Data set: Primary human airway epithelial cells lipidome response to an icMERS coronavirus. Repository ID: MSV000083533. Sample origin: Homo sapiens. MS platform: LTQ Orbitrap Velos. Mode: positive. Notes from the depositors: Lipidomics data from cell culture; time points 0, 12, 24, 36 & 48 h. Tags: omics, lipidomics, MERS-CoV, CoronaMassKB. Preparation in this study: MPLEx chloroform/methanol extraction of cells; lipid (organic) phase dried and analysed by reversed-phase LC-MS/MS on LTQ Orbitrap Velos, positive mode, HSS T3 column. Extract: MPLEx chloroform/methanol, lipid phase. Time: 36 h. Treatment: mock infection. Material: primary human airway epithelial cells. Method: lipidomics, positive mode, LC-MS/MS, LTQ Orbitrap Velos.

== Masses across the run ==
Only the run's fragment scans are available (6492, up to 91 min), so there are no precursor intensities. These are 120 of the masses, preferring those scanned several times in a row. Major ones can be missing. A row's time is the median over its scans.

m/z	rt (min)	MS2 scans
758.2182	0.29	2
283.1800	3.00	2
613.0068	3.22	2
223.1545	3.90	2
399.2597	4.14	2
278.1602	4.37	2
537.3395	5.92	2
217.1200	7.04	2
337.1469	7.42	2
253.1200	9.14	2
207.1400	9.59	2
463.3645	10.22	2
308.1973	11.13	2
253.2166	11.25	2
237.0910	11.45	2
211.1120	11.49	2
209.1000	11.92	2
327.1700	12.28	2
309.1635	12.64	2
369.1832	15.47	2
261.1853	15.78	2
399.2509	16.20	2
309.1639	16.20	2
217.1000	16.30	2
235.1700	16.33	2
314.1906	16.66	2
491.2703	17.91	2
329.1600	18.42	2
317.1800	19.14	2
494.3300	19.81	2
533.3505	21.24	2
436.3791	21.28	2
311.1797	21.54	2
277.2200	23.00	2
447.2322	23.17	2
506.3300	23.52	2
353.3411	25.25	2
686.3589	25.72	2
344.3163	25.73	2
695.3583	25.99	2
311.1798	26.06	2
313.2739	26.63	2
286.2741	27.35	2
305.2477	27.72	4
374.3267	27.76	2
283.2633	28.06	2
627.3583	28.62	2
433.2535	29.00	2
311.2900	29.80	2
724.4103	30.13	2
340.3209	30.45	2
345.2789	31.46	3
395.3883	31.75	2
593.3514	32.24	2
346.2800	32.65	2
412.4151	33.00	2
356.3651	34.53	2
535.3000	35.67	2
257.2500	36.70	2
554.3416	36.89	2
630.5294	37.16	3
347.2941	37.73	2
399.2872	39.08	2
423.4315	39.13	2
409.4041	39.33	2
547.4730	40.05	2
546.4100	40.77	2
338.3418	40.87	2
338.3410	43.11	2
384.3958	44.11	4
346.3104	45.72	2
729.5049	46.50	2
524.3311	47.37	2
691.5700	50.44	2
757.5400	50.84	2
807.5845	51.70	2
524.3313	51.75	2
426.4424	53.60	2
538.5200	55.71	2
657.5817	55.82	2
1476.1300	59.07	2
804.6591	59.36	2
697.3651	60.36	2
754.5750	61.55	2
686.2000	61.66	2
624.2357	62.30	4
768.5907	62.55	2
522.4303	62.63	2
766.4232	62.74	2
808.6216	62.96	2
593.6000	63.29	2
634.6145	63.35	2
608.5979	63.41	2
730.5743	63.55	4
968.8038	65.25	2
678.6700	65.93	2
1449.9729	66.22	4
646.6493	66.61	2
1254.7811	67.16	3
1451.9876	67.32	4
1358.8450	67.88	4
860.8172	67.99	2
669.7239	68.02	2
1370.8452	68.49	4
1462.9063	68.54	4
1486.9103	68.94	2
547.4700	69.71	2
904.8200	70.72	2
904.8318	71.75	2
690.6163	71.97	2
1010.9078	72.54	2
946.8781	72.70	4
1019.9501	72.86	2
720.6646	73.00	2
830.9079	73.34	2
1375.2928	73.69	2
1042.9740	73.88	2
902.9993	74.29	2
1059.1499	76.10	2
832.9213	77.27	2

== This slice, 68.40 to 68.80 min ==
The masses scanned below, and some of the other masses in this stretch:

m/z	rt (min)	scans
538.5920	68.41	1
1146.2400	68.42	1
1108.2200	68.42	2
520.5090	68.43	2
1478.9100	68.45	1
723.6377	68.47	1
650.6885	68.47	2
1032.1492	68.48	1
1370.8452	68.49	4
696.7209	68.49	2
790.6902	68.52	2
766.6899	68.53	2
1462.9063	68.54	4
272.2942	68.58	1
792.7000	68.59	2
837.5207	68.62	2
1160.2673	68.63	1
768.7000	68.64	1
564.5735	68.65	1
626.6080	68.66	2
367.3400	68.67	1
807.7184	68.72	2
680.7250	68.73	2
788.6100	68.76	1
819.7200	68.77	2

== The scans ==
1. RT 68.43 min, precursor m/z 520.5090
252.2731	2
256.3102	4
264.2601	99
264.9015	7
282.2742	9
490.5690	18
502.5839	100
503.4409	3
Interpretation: Composition C34H66NO2+; not identified further. A better scan would help confirm this. Much of the strong signal is not assigned to this ion.

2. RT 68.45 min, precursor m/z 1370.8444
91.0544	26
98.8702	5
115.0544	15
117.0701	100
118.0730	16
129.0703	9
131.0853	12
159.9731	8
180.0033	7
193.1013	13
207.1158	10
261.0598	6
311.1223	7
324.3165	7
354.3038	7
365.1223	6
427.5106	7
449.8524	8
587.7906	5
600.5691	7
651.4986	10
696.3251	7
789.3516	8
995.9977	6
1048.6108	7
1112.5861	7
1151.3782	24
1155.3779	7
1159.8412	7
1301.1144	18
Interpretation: Small ions: 131.0853 C10H11+, 129.0703 C10H9+, 117.0701 C9H9+, 115.0544 C9H7+, 91.0544 C7H7+. Often a marker: 91.0544 (benzyl or tropylium); isomers are possible. No confident formula. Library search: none.

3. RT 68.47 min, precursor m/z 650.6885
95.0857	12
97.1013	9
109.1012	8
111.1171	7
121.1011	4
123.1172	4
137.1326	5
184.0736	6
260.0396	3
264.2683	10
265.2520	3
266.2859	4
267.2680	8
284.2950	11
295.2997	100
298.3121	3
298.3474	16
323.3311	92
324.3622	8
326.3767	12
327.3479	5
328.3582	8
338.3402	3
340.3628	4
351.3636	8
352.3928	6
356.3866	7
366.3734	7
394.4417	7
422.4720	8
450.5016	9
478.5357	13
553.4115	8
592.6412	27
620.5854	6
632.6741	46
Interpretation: Small ions: 111.1171 C8H15+, 109.1012 C8H13+, 97.1013 C7H13+, 95.0857 C7H11+. No confident formula. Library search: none.

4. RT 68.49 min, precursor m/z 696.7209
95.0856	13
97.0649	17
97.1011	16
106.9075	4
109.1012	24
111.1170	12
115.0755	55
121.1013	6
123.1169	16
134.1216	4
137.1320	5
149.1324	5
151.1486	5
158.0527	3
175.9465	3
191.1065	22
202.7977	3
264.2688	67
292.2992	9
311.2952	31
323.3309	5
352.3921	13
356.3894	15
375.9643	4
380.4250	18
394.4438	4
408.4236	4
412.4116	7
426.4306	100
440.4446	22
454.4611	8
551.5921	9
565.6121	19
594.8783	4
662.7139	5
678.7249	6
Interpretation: Small ions: 137.1320 C10H17+, 123.1169 C9H15+, 121.1013 C9H13+, 115.0755 C6H11O2+, 111.1170 C8H15+, 109.1012 C8H13+, 97.1011 C7H13+, 97.0649 C6H9O+, 95.0856 C7H11+. Tentative formulas, best first: C45H94NO3+ 0.40. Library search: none.

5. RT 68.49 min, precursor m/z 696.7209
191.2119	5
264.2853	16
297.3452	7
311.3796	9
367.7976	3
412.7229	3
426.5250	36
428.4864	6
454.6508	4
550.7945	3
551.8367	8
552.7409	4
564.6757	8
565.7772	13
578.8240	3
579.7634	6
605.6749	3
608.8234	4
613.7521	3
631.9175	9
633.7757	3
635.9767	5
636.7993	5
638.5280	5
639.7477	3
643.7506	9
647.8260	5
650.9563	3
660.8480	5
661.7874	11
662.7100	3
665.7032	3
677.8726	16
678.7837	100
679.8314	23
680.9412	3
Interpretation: Likely inorganic or metal-containing ion. Estimated probability 0.65.

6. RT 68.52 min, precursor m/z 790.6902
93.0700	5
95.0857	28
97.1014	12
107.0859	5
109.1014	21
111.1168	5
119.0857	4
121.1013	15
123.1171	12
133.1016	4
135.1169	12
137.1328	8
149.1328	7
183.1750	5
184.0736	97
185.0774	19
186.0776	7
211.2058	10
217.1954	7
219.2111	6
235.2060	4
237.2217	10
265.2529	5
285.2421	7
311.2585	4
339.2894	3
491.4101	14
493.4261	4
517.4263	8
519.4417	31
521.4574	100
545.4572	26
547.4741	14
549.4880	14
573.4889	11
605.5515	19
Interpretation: [M+NH4]+ of TG 46:3, C49H88O6 (rule-based lipid annotation). Sum composition; the individual chains are not resolved.
Fragment ions: 93.0700 C7H9+; 95.0857 C7H11+; 97.1014 C7H13+; 107.0859 C8H11+; 109.1014 C8H13+; 111.1168 C8H15+; 119.0857 C9H11+; 121.1013 C9H13+; 123.1171 C9H15+; 133.1016 C10H13+; 135.1169 C10H15+; 137.1328 C10H17+; 149.1328 C11H17+; 183.1750 C12H23O+; 211.2058 C14H27O+; 217.1954 C16H25+; 219.2111 C16H27+; 235.2060 C16H27O+; 237.2217 C16H29O+; 265.2529 C18H33O+; 285.2421 C17H33O3+; 311.2585 C19H35O3+; 491.4101 C31H55O4+; 517.4263 C33H57O4+; 519.4417 C33H59O4+; 521.4574 C33H61O4+; 545.4572 C35H61O4+; 547.4741 C35H63O4+; 549.4880 C35H65O4+; 573.4889 C37H65O4+; 605.5515 C39H73O4+ (loss of C10H19NO2)

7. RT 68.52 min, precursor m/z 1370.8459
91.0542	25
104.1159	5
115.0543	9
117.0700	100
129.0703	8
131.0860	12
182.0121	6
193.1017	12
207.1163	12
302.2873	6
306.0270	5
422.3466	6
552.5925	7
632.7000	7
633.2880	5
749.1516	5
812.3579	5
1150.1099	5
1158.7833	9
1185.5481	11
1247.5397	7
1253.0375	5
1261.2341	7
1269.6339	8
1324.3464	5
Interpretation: Small ions: 131.0860 C10H11+, 129.0703 C10H9+, 117.0700 C9H9+, 115.0543 C9H7+, 91.0542 C7H7+. Often a marker: 91.0542 (benzyl or tropylium); isomers are possible. No confident formula. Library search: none.

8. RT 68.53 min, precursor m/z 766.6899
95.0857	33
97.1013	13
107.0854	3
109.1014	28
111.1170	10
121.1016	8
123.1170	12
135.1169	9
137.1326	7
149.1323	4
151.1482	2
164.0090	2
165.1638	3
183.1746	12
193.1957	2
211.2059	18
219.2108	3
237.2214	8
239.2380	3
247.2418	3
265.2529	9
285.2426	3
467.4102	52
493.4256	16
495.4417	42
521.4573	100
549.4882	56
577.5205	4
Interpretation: Lipid: TG 44:1 (C47H88O6, [M+NH4]+).
Fragment ions: 95.0857 C7H11+; 97.1013 C7H13+; 109.1014 C8H13+; 111.1170 C8H15+; 121.1016 C9H13+; 123.1170 C9H15+; 135.1169 C10H15+; 137.1326 C10H17+; 183.1746 C12H23O+; 211.2059 C14H27O+; 237.2214 C16H29O+; 265.2529 C18H33O+; 467.4102 C29H55O4+; 493.4256 C31H57O4+; 495.4417 C31H59O4+; 521.4573 C33H61O4+; 549.4882 C35H65O4+; 577.5205 C37H69O4+ (loss of C10H23NO2)

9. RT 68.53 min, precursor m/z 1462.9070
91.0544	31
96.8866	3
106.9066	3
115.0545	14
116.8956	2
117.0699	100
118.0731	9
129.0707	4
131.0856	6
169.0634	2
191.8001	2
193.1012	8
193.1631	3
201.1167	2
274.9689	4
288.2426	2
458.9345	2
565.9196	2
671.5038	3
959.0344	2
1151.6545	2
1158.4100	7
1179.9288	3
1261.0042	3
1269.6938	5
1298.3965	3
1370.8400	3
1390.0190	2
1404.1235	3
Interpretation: Small ions: 131.0856 C10H11+, 117.0699 C9H9+, 115.0545 C9H7+, 91.0544 C7H7+. Often a marker: 91.0544 (benzyl or tropylium); isomers are possible. No confident formula. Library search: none.

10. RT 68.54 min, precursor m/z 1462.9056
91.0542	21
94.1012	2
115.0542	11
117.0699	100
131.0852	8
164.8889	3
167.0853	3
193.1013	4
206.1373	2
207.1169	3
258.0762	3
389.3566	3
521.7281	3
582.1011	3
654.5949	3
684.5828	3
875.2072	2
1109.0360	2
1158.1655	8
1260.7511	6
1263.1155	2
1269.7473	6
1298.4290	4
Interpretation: Small ions: 131.0852 C10H11+, 117.0699 C9H9+, 115.0542 C9H7+, 91.0542 C7H7+. Often a marker: 91.0542 (benzyl or tropylium); isomers are possible. No confident formula. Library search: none.

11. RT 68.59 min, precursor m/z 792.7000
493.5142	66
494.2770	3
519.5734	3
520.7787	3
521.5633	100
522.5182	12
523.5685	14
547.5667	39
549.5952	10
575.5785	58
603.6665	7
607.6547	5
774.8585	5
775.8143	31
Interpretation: Ion formula probably C49H92NO6+. What was isolated is the M+2 isotope of that ion.

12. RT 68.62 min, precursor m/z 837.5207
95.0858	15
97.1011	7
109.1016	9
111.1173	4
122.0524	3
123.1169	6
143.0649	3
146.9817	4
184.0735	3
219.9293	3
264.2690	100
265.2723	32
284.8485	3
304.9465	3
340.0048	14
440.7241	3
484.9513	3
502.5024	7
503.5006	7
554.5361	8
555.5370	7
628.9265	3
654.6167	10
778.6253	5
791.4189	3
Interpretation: Small ions: 123.1169 C9H15+, 109.1016 C8H13+, 97.1011 C7H13+, 95.0858 C7H11+. No confident formula. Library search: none.

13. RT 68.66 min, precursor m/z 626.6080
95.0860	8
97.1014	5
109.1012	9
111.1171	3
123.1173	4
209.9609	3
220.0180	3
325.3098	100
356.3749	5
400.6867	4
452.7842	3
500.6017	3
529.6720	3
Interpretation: Composition C39H80NO4+; not identified further. Estimated probability 0.99. Class: Fatty Acyls.
Fragment ions: 95.0860 C7H11+; 97.1014 C7H13+; 109.1012 C8H13+; 123.1173 C9H15+; 325.3098 C21H41O2+
Chance of each structure for C39H76O4 [M+NH4]+: 2-octadecanoyloxypropyl octadecanoate, CCCCCCCCCCCCCCCCCC(=O)OCC(C)OC(=O)CCCCCCCCCCCCCCCCC: 22%; 3-octadecanoyloxypropyl octadecanoate, CCCCCCCCCCCCCCCCCC(=O)OCCCOC(=O)CCCCCCCCCCCCCCCCC: 7%; 2-(16-methylheptadecanoyloxy)propyl 16-methylheptadecanoate, CC(C)CCCCCCCCCCCCCCC(=O)OCC(C)OC(=O)CCCCCCCCCCCCCCC(C)C: 6%; not listed: 65%

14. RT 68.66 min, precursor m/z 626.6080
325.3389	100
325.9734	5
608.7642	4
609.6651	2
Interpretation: Ion formula probably C39H80NO4+. Much of the strong signal is not assigned to this ion.

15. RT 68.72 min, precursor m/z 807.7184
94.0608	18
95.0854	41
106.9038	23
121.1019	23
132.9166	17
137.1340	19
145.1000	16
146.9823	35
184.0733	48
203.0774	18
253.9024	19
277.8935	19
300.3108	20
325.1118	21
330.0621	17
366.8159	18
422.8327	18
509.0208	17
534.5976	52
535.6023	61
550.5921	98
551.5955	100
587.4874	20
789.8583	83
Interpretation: Small ions: 121.1019 C9H13+, 95.0854 C7H11+. No confident formula. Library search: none.

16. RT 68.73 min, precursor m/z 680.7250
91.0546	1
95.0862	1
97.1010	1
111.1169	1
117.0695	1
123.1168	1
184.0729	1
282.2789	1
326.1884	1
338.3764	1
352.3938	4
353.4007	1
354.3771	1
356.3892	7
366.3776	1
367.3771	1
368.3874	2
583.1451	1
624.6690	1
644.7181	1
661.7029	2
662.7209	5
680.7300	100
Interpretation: Small ions: 123.1168 C9H15+, 117.0695 C9H9+, 111.1169 C8H15+, 97.1010 C7H13+, 95.0862 C7H11+, 91.0546 C7H7+. No confident formula. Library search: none.

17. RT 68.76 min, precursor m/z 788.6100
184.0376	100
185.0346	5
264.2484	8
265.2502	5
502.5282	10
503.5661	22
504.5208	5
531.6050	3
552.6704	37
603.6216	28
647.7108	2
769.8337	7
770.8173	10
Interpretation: Ion formula probably C44H85NO8P+. What was isolated is the M+2 isotope of that ion. Estimated probability 0.53.

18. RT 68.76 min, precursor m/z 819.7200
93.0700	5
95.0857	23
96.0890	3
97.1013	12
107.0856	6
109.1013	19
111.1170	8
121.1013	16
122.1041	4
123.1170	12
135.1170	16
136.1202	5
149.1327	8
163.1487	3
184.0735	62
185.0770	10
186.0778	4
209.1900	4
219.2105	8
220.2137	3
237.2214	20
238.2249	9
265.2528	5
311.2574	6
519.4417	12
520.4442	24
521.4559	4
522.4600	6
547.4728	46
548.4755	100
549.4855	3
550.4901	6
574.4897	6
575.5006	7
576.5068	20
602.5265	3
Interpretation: Small ions: 149.1327 C11H17+, 135.1170 C10H15+, 123.1170 C9H15+, 121.1013 C9H13+, 111.1170 C8H15+, 109.1013 C8H13+, 107.0856 C8H11+, 97.1013 C7H13+, 95.0857 C7H11+. No confident formula. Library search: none.

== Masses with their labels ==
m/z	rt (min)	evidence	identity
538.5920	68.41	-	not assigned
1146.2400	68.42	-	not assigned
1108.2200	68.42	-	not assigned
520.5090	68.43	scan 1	probably C34H66NO2+ (the spectrum may be mixed)
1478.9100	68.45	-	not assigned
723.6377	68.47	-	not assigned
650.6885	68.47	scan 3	not assigned
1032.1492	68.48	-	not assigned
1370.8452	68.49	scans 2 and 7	not assigned
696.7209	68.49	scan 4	not assigned
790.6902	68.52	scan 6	TG 46:3, C49H88O6 [M+NH4]+
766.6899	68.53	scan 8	TG 44:1, C47H88O6 [M+NH4]+
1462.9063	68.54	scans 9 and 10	not assigned
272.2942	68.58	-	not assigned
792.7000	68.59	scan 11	perhaps an isotope peak of C49H92NO6+
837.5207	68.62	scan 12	not assigned
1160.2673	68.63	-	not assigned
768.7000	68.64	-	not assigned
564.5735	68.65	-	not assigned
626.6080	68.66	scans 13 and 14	C39H80NO4+
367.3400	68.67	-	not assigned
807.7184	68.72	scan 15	not assigned
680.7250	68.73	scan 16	not assigned
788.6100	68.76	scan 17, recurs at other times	perhaps an isotope peak of C44H85NO8P+ (perhaps background, or a peak's tail)
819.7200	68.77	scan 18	not assigned